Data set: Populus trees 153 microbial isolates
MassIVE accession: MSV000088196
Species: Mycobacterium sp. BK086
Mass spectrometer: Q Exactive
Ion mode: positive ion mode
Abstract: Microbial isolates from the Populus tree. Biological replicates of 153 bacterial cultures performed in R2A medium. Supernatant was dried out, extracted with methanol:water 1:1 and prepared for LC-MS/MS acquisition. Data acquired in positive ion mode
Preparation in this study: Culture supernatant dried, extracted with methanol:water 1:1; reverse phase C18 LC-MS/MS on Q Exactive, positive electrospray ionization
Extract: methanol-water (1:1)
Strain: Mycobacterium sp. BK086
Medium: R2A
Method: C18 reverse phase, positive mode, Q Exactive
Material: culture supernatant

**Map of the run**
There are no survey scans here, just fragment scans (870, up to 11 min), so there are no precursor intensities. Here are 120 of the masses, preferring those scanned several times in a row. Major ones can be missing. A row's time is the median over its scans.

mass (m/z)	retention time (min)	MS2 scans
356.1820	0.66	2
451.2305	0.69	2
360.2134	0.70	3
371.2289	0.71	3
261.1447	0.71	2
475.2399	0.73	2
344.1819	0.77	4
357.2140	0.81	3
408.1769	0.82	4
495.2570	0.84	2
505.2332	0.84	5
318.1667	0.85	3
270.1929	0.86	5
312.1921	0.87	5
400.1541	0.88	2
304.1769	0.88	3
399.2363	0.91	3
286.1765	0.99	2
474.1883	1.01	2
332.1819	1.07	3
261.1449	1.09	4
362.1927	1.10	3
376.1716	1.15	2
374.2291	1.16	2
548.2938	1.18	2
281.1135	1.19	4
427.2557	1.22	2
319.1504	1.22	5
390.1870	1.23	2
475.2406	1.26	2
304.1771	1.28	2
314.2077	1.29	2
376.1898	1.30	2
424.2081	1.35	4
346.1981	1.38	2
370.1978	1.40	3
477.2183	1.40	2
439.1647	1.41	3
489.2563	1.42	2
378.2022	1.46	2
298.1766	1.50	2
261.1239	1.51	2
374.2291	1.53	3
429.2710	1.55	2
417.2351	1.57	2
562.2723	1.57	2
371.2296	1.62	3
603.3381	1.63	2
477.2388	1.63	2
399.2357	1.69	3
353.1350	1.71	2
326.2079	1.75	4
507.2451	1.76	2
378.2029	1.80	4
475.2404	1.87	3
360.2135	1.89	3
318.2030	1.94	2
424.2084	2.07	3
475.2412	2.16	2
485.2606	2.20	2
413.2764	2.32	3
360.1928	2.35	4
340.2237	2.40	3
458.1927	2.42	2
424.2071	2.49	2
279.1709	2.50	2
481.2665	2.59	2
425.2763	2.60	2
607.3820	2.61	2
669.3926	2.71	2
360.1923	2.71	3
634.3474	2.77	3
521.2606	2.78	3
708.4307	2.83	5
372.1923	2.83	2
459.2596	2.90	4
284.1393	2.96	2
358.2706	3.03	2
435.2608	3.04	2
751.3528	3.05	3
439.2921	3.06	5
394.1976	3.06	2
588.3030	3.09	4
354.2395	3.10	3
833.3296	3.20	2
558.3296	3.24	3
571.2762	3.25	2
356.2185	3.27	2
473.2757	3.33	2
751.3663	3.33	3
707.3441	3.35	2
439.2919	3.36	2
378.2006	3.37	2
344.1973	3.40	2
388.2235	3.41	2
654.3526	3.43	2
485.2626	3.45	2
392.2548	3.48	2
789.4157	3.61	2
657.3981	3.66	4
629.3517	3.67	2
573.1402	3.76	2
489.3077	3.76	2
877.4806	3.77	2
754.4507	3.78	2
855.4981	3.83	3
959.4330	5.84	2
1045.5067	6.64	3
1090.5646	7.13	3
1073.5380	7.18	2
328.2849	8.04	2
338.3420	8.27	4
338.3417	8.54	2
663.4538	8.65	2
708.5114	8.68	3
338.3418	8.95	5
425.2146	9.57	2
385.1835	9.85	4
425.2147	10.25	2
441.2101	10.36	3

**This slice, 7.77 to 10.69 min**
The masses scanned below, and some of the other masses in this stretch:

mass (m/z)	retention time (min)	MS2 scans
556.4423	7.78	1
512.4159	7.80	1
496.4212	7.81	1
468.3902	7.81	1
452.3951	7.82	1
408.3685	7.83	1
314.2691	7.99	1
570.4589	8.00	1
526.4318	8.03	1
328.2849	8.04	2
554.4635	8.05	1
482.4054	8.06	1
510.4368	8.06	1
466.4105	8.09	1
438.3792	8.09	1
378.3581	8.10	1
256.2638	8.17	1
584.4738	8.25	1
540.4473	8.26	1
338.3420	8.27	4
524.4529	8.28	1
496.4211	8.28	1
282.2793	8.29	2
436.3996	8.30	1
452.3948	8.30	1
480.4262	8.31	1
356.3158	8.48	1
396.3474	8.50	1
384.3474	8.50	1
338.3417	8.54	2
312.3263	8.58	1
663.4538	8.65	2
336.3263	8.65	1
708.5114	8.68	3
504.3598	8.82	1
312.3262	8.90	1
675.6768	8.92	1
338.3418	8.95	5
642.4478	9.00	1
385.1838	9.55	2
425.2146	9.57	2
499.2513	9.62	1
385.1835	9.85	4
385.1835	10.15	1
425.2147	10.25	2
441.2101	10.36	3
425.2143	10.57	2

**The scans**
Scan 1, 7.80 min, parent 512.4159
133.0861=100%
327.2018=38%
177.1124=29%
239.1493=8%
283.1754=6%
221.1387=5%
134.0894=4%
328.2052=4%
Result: C26H58NO8+; most likely C26H54O8 as [M+NH4]+. No structure assigned. Likely class: Organooxygen compounds.
Structure candidates for C26H54O8 [M+NH4]+, most likely first: 0.38 Dodecylheptaglycol, CCCCCCCCCCCCOCCOCCOCCOCCOCCOCCOCCO; 0.04 CCCCCCCCCCC(C)OCCOCCOCCOCCOCCOCCOCCO (in silico); 0.04 CCCCCCCC(CCCC)OCCOCCOCCOCCOCCOCCOCCO; 0.54 something else
Assigned peaks: 327.2018: C14H31O8+; 283.1754: C12H27O7+; 239.1493: C10H23O6+; 221.1387: C10H21O5+; 177.1124: C8H17O4+; 133.0861: C6H13O3+

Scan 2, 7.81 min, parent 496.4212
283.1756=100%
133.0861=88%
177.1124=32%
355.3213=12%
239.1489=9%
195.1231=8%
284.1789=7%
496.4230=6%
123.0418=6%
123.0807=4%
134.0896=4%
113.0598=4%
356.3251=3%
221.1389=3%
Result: C26H58NO7+; most likely C26H54O7 as [M+NH4]+. No structure assigned. Likely class: Organooxygen compounds.
Structure candidates for C26H54O7 [M+NH4]+, most likely first: 0.43 3,6,9,12,15,18-Hexaoxadotriacontan-1-ol, CCCCCCCCCCCCCCOCCOCCOCCOCCOCCOCCO; 0.07 CCCCCCCCCCCCC(C)OCCOCCOCCOCCOCCOCCO (in silico); 0.50 something else
Assigned peaks: 496.4230: C26H58NO7+ precursor; 283.1756: C12H27O7+; 239.1489: C10H23O6+; 195.1231: C8H19O5+; 123.0807: C8H11O+

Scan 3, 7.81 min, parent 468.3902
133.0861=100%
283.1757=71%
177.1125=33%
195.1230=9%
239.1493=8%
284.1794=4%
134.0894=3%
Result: C24H54NO7+; most likely C24H50O7 as [M+NH4]+. No structure assigned. Likely class: Organooxygen compounds.
Assigned peaks: 283.1757: C12H27O7+; 239.1493: C10H23O6+; 195.1230: C8H19O5+

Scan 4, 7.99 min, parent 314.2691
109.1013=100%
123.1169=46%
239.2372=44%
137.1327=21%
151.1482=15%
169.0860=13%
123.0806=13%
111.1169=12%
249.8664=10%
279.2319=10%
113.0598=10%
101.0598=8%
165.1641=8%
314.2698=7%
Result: The ion is C18H36NO3+.
Assigned peaks: 314.2698: C18H36NO3+ precursor; 279.2319: C18H31O2+; 239.2372: C16H31O+; 169.0860: C9H13O3+; 165.1641: C12H21+; 151.1482: C11H19+; 137.1327: C10H17+; 123.1169: C9H15+; 123.0806: C8H11O+; 113.0598: C6H9O2+; 111.1169: C8H15+; 109.1013: C8H13+; 101.0598: C5H9O2+

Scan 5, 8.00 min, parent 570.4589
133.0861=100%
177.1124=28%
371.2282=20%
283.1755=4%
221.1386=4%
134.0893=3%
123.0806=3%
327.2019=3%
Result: C29H64NO9+; most likely C29H60O9 as [M+NH4]+. No structure assigned.
Structure candidates for C29H60O9 [M+NH4]+, most likely first: 0.27 CCCCCCCCCCCC(C)OCCOCCOCCOCCOCCOCCOCCOCCO; 0.18 CCCCCCCCCCCCCOCCOCCOCCOCCOCCOCCOCCOCCO; 0.55 something else
Assigned peaks: 371.2282: C16H35O9+; 177.1124: C8H17O4+; 133.0861: C6H13O3+

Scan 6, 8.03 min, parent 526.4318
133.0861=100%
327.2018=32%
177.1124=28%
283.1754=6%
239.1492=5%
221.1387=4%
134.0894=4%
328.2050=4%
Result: C27H60NO8+; most likely C27H56O8 as [M+NH4]+. No structure assigned. Likely class: Organooxygen compounds.
Structure candidates for C27H56O8 [M+NH4]+, most likely first: 0.17 CCCCCCCCCCCCCOCCOCCOCCOCCOCCOCCOCCO; 0.09 CCCCCCCCCCCC(C)OCCOCCOCCOCCOCCOCCOCCO (in silico); 0.74 something else
Assigned peaks: 327.2018: C14H31O8+; 283.1754: C12H27O7+; 239.1492: C10H23O6+

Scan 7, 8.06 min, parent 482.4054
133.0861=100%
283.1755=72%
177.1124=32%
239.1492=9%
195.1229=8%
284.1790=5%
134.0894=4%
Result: C25H56NO7+; most likely C25H52O7 as [M+NH4]+. No structure assigned.
Structure candidates for C25H52O7 [M+NH4]+, most likely first: 0.24 CCCCCCCCCCCCCOCCOCCOCCOCCOCCOCCO; 0.08 CCCCCCCCCCCC(C)OCCOCCOCCOCCOCCOCCO (in silico); 0.68 something else
Assigned peaks: 283.1755: C12H27O7+; 239.1492: C10H23O6+; 195.1229: C8H19O5+

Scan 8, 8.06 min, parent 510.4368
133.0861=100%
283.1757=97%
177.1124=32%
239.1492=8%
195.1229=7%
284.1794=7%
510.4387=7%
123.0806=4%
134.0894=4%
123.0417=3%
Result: C27H60NO7+; most likely C27H56O7 as [M+NH4]+. No structure assigned.
Structure candidates for C27H56O7 [M+NH4]+, most likely first: 0.33 CCCCCCCCCCCCCCCOCCOCCOCCOCCOCCOCCO; 0.06 CCCCCCCCCCCCCC(C)OCCOCCOCCOCCOCCOCCO (in silico); 0.61 something else
Assigned peaks: 510.4387: C27H60NO7+ precursor; 283.1757: C12H27O7+; 239.1492: C10H23O6+; 195.1229: C8H19O5+; 123.0806: C8H11O+

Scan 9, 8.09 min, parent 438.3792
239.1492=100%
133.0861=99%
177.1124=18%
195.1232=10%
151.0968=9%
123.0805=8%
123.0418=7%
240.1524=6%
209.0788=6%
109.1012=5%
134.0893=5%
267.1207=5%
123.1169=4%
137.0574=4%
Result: C23H52NO6+; most likely C23H48O6 as [M+NH4]+. No structure assigned. Likely class: Organooxygen compounds.
Structure candidates for C23H48O6 [M+NH4]+, most likely first: 0.13 2-[2-[2-[2-(2-tridecoxyethoxy)ethoxy]ethoxy]ethoxy]ethanol, CCCCCCCCCCCCCOCCOCCOCCOCCOCCO; 0.12 CCCCCCCCCCCC(C)OCCOCCOCCOCCOCCO (in silico); 0.75 something else
Assigned peaks: 239.1492: C10H23O6+; 195.1232: C8H19O5+; 151.0968: C6H15O4+; 123.0805: C8H11O+; 109.1012: C8H13+

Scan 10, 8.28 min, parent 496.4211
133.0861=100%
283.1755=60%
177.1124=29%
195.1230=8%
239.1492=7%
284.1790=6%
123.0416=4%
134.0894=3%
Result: C26H58NO7+; most likely C26H54O7 as [M+NH4]+. No structure assigned.
Structure candidates for C26H54O7 [M+NH4]+, most likely first: 0.43 3,6,9,12,15,18-Hexaoxadotriacontan-1-ol, CCCCCCCCCCCCCCOCCOCCOCCOCCOCCOCCO; 0.07 CCCCCCCCCCCCC(C)OCCOCCOCCOCCOCCOCCO (in silico); 0.50 something else
Assigned peaks: 283.1755: C12H27O7+; 239.1492: C10H23O6+; 195.1230: C8H19O5+

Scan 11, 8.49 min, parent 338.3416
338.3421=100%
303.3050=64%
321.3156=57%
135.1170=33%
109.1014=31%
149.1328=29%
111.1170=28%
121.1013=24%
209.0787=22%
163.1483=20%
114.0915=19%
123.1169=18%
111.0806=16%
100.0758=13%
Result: C22H43NO, [M+H]+: FA 22:1 amide or an isomer (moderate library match). The chain is known only by its carbons and double bonds.
Assigned peaks: 338.3421: C22H44NO+ precursor; 321.3156: C22H41O+; 303.3050: C22H39+; 163.1483: C12H19+; 149.1328: C11H17+; 135.1170: C10H15+; 123.1169: C9H15+; 121.1013: C9H13+; 114.0915: C6H12NO+; 111.1170: C8H15+; 109.1014: C8H13+

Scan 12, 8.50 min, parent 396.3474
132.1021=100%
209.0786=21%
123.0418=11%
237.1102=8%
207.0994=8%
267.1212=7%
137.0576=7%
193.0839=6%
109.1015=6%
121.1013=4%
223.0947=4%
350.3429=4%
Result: C24H46NO3+; most likely C24H45NO3 as [M+H]+. No structure assigned.
Assigned peaks: 132.1021: C6H14NO2+; 121.1013: C9H13+; 109.1015: C8H13+

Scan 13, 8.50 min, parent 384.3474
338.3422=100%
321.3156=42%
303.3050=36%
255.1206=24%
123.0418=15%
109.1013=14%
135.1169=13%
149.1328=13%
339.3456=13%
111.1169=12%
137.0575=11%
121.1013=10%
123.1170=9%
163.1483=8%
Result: C23H46NO3+; most likely C23H45NO3 as [M+H]+. No structure assigned.
Assigned peaks: 338.3422: C22H44NO+; 321.3156: C22H41O+; 303.3050: C22H39+; 163.1483: C12H19+; 149.1328: C11H17+; 135.1169: C10H15+; 123.1170: C9H15+; 121.1013: C9H13+; 111.1169: C8H15+; 109.1013: C8H13+

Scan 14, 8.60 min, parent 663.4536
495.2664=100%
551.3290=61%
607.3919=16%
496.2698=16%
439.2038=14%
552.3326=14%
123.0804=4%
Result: Tris(2,4-di-tert-butylphenyl)phosphate, C42H63O4P, [M+H]+, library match (level 2). SMILES C(C)(C)(C)c1ccc(OP(=O)(Oc2ccc(C(C)(C)C)cc2C(C)(C)C)Oc2ccc(C(C)(C)C)cc2C(C)(C)C)c(C(C)(C)C)c1 Stereochemistry is not determined. Class: Organic phosphoric acids and derivatives.
Assigned peaks: 607.3919: C38H56O4P+; 551.3290: C34H48O4P+; 495.2664: C30H40O4P+; 439.2038: C26H32O4P+

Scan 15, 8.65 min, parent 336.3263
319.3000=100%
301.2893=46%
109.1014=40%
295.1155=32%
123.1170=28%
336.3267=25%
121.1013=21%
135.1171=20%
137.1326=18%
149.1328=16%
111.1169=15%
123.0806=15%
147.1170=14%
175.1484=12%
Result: The ion is C22H42NO+.
Assigned peaks: 336.3267: C22H42NO+ precursor; 319.3000: C22H39O+; 301.2893: C22H37+; 175.1484: C13H19+; 149.1328: C11H17+; 147.1170: C11H15+; 137.1326: C10H17+; 135.1171: C10H15+; 123.1170: C9H15+; 123.0806: C8H11O+; 121.1013: C9H13+; 111.1169: C8H15+; 109.1014: C8H13+

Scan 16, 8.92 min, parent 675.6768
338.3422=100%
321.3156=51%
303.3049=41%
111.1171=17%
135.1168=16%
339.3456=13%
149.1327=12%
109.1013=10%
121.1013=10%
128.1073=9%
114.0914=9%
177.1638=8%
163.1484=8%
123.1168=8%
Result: The ion is C44H87N2O2+.
Assigned peaks: 338.3422: C22H44NO+; 321.3156: C22H41O+; 303.3049: C22H39+; 177.1638: C13H21+; 163.1484: C12H19+; 149.1327: C11H17+; 135.1168: C10H15+; 128.1073: C7H14NO+; 123.1168: C9H15+; 121.1013: C9H13+; 114.0914: C6H12NO+; 111.1171: C8H15+; 109.1013: C8H13+

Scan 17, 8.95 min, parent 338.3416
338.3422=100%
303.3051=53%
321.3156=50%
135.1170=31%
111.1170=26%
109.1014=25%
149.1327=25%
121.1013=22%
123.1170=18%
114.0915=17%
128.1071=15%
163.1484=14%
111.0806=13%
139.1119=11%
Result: The ion is C22H44NO+. May be an in-source fragment.
Assigned peaks: 338.3422: C22H44NO+ precursor; 321.3156: C22H41O+; 303.3051: C22H39+; 163.1484: C12H19+; 149.1327: C11H17+; 139.1119: C9H15O+; 135.1170: C10H15+; 128.1071: C7H14NO+; 123.1170: C9H15+; 121.1013: C9H13+; 114.0915: C6H12NO+; 111.1170: C8H15+; 111.0806: C7H11O+; 109.1014: C8H13+

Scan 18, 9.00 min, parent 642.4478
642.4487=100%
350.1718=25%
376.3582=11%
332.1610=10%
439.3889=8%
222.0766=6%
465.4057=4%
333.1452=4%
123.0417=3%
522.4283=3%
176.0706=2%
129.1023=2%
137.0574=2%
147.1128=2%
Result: Tentative composition C37H60N3O6+.
Assigned peaks: 642.4487: C37H60N3O6+ precursor; 465.4057: C28H53N2O3+; 439.3889: C26H51N2O3+; 376.3582: C25H46NO+; 350.1718: C17H24N3O5+; 333.1452: C17H21N2O5+; 332.1610: C17H22N3O4+; 222.0766: C11H12NO4+; 176.0706: C10H10NO2+; 147.1128: C6H15N2O2+

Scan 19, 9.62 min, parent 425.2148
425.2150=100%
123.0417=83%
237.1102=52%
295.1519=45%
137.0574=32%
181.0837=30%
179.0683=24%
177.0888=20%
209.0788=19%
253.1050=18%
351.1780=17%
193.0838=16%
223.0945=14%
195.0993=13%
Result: C20H34NaO8+; most likely C20H34O8 as [M+Na]+. No structure assigned.
Assigned peaks: 425.2150: C20H34NaO8+ precursor; 351.1780: C17H28NaO6+; 295.1519: C14H24NaO5+; 253.1050: C11H18NaO5+; 237.1102: C11H18NaO4+; 223.0945: C10H16NaO4+; 209.0788: C9H14NaO4+; 195.0993: C9H16NaO3+; 193.0838: C9H14NaO3+; 181.0837: C8H14NaO3+; 179.0683: C8H12NaO3+; 177.0888: C9H14NaO2+; 137.0574: C6H10NaO2+; 123.0417: C5H8NaO2+

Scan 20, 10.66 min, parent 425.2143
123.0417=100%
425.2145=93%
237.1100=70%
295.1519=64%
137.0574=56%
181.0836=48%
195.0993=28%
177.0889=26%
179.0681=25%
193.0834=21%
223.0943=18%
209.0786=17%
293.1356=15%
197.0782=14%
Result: C20H34NaO8+; most likely C20H34O8 as [M+Na]+. No structure assigned.
Assigned peaks: 425.2145: C20H34NaO8+ precursor; 295.1519: C14H24NaO5+; 293.1356: C14H22NaO5+; 237.1100: C11H18NaO4+; 223.0943: C10H16NaO4+; 209.0786: C9H14NaO4+; 197.0782: C8H14NaO4+; 195.0993: C9H16NaO3+; 193.0834: C9H14NaO3+; 181.0836: C8H14NaO3+; 179.0681: C8H12NaO3+; 177.0889: C9H14NaO2+; 137.0574: C6H10NaO2+; 123.0417: C5H8NaO2+

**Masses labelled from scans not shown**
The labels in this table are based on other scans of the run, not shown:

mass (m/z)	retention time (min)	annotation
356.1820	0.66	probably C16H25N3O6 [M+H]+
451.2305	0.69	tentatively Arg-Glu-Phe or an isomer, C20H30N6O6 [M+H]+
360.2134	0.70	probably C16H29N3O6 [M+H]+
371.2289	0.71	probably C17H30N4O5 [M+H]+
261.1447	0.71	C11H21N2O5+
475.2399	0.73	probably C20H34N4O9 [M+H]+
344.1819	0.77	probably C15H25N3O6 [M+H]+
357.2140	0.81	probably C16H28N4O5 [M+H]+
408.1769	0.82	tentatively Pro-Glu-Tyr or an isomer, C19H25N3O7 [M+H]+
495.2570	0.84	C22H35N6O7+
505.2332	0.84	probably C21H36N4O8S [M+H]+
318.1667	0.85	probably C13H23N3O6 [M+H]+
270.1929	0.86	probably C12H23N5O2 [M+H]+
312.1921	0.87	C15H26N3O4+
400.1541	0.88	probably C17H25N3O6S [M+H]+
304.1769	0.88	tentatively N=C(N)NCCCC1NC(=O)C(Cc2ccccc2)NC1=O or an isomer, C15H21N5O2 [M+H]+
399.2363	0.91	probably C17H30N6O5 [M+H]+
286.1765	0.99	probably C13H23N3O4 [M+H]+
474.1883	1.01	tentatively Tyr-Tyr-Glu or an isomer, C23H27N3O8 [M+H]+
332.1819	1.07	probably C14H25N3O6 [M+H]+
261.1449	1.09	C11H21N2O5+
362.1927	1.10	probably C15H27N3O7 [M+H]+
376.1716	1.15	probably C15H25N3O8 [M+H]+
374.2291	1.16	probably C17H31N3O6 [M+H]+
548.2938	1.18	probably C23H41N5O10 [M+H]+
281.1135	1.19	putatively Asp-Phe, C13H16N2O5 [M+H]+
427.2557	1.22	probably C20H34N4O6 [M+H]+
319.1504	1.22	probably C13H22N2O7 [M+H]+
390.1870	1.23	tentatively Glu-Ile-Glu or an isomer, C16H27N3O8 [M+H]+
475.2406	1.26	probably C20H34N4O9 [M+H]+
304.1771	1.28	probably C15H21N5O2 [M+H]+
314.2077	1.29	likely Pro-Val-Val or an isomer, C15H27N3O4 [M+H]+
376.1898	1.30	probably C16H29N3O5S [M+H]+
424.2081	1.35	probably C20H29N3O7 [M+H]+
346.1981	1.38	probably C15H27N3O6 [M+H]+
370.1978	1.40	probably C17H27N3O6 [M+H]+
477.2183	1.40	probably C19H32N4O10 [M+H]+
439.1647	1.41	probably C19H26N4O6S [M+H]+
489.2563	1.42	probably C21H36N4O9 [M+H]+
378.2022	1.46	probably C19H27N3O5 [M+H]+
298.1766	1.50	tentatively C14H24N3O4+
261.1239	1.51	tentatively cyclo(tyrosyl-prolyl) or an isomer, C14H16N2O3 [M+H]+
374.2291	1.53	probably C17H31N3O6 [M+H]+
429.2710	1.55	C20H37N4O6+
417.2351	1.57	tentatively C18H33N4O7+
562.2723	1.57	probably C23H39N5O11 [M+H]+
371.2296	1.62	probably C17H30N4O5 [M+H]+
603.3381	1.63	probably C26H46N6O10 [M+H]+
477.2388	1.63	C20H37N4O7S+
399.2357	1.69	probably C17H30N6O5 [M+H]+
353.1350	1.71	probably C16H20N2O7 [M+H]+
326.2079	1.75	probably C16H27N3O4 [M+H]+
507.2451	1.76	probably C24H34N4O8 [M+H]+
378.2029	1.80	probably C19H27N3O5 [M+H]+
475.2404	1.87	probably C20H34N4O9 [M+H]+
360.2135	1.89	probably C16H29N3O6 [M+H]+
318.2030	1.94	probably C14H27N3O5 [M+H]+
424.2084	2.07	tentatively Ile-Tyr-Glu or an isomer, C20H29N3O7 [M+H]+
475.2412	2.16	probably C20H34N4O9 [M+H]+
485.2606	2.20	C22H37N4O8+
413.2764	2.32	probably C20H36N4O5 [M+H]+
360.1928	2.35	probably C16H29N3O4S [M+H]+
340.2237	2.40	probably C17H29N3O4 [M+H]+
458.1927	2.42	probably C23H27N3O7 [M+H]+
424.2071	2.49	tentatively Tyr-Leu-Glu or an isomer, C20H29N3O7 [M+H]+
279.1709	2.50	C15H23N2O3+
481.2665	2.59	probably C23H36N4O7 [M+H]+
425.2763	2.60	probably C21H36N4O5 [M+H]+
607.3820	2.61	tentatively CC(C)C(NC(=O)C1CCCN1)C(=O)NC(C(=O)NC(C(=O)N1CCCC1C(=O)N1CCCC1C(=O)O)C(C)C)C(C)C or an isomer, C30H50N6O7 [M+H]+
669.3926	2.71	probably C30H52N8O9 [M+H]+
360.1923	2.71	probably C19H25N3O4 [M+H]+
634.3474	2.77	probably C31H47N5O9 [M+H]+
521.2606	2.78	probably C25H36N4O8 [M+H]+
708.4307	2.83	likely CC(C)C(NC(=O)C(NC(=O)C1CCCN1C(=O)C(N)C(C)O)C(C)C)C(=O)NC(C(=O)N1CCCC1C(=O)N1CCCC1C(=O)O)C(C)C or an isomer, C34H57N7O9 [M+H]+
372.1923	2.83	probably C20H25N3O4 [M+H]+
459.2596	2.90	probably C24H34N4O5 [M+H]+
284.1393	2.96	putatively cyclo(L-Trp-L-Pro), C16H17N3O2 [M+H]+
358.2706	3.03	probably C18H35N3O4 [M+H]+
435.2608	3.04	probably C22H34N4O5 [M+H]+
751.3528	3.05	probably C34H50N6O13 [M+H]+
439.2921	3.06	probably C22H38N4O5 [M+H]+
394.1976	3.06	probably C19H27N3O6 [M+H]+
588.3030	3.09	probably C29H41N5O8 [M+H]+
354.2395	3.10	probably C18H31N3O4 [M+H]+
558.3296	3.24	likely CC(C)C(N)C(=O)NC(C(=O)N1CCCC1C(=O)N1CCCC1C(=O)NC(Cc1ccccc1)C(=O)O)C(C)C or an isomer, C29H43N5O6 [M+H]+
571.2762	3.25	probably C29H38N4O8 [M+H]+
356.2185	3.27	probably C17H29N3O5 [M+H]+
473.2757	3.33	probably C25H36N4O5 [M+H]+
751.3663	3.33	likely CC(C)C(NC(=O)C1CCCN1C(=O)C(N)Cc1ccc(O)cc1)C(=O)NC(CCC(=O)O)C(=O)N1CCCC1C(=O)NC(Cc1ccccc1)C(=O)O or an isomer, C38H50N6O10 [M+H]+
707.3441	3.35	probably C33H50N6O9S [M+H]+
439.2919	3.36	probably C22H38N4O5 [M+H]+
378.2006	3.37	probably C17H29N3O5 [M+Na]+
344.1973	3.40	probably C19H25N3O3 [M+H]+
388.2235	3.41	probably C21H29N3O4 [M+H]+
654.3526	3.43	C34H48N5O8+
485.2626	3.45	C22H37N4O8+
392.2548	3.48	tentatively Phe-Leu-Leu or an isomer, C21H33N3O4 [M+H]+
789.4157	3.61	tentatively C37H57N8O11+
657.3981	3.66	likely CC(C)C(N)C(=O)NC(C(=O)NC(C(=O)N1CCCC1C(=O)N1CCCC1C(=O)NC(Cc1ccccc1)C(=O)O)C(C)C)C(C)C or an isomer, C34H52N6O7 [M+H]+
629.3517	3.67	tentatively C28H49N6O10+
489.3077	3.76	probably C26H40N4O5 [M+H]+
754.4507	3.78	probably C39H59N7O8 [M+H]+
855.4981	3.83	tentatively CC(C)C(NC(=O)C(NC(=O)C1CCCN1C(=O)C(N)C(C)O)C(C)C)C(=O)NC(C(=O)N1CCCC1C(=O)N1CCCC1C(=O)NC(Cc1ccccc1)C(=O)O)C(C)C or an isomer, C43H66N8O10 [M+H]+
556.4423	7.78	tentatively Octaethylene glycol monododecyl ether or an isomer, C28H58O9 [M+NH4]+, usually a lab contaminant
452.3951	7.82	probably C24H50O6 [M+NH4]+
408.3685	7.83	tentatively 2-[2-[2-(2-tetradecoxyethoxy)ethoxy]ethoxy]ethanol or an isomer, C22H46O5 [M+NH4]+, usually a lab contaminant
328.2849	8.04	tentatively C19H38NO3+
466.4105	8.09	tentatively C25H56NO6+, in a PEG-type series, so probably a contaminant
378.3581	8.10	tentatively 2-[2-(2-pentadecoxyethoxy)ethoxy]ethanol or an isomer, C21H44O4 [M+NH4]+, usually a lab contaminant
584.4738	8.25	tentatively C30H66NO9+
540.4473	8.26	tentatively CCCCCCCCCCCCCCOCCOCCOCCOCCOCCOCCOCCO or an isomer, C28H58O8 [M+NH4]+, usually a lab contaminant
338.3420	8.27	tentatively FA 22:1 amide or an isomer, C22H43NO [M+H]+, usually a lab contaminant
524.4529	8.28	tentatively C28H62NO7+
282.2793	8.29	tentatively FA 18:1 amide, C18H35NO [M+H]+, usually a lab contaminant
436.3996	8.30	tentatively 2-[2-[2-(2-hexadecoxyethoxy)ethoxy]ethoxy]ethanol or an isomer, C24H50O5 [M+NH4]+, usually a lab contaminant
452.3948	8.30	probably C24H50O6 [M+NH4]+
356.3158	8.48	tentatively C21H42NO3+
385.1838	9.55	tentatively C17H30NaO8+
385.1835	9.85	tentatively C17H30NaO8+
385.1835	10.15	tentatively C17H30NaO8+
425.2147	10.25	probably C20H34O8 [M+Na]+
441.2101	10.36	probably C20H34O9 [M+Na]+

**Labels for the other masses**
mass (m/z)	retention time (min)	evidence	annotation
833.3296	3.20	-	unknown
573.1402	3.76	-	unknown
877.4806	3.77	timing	probably [M+Na]+ of the molecule that gives 855.4981 (C43H66N8O10)
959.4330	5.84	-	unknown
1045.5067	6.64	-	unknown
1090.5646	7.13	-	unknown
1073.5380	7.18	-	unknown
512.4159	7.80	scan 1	probably C26H54O8 [M+NH4]+, in a PEG-type series, so probably a contaminant
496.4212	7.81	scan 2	probably C26H54O7 [M+NH4]+
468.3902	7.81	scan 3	probably C24H50O7 [M+NH4]+, in a PEG-type series, so probably a contaminant
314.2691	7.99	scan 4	C18H36NO3+
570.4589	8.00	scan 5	probably C29H60O9 [M+NH4]+
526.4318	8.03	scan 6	probably C27H56O8 [M+NH4]+
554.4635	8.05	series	probably an ethoxylated polymer, one of a series with steps of C2H4O
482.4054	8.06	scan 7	probably C25H52O7 [M+NH4]+
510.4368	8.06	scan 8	probably C27H56O7 [M+NH4]+, in a PEG-type series, so probably a contaminant
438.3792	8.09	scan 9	probably C23H48O6 [M+NH4]+
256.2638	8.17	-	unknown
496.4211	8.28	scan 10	probably C26H54O7 [M+NH4]+
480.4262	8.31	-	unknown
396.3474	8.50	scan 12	probably C24H45NO3 [M+H]+
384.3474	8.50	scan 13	probably C23H45NO3 [M+H]+
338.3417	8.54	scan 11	tentatively FA 22:1 amide or an isomer, C22H43NO [M+H]+, usually a lab contaminant
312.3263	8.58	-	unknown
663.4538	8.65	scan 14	putatively Tris(2,4-di-tert-butylphenyl)phosphate, C42H63O4P [M+H]+, usually a lab contaminant
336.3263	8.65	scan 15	C22H42NO+
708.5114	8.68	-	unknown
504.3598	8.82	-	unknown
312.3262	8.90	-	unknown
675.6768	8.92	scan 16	C44H87N2O2+
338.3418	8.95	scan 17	C22H44NO+
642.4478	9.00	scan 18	tentatively C37H60N3O6+
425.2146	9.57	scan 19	probably C20H34O8 [M+Na]+
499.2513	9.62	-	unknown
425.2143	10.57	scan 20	probably C20H34O8 [M+Na]+

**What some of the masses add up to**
- At 3.83 min, 2 masses probably come from one molecule, tentatively CC(C)C(NC(=O)C(NC(=O)C1CCCN1C(=O)C(N)C(C)O)C(C)C)C(=O)NC(C(=O)N1CCCC1C(=O)N1CCCC1C(=O)NC(Cc1ccccc1)C(=O)O)C(C)C or an isomer (C43H66N8O10): 855.4981 [M+H]+ and 877.4806 [M+Na]+.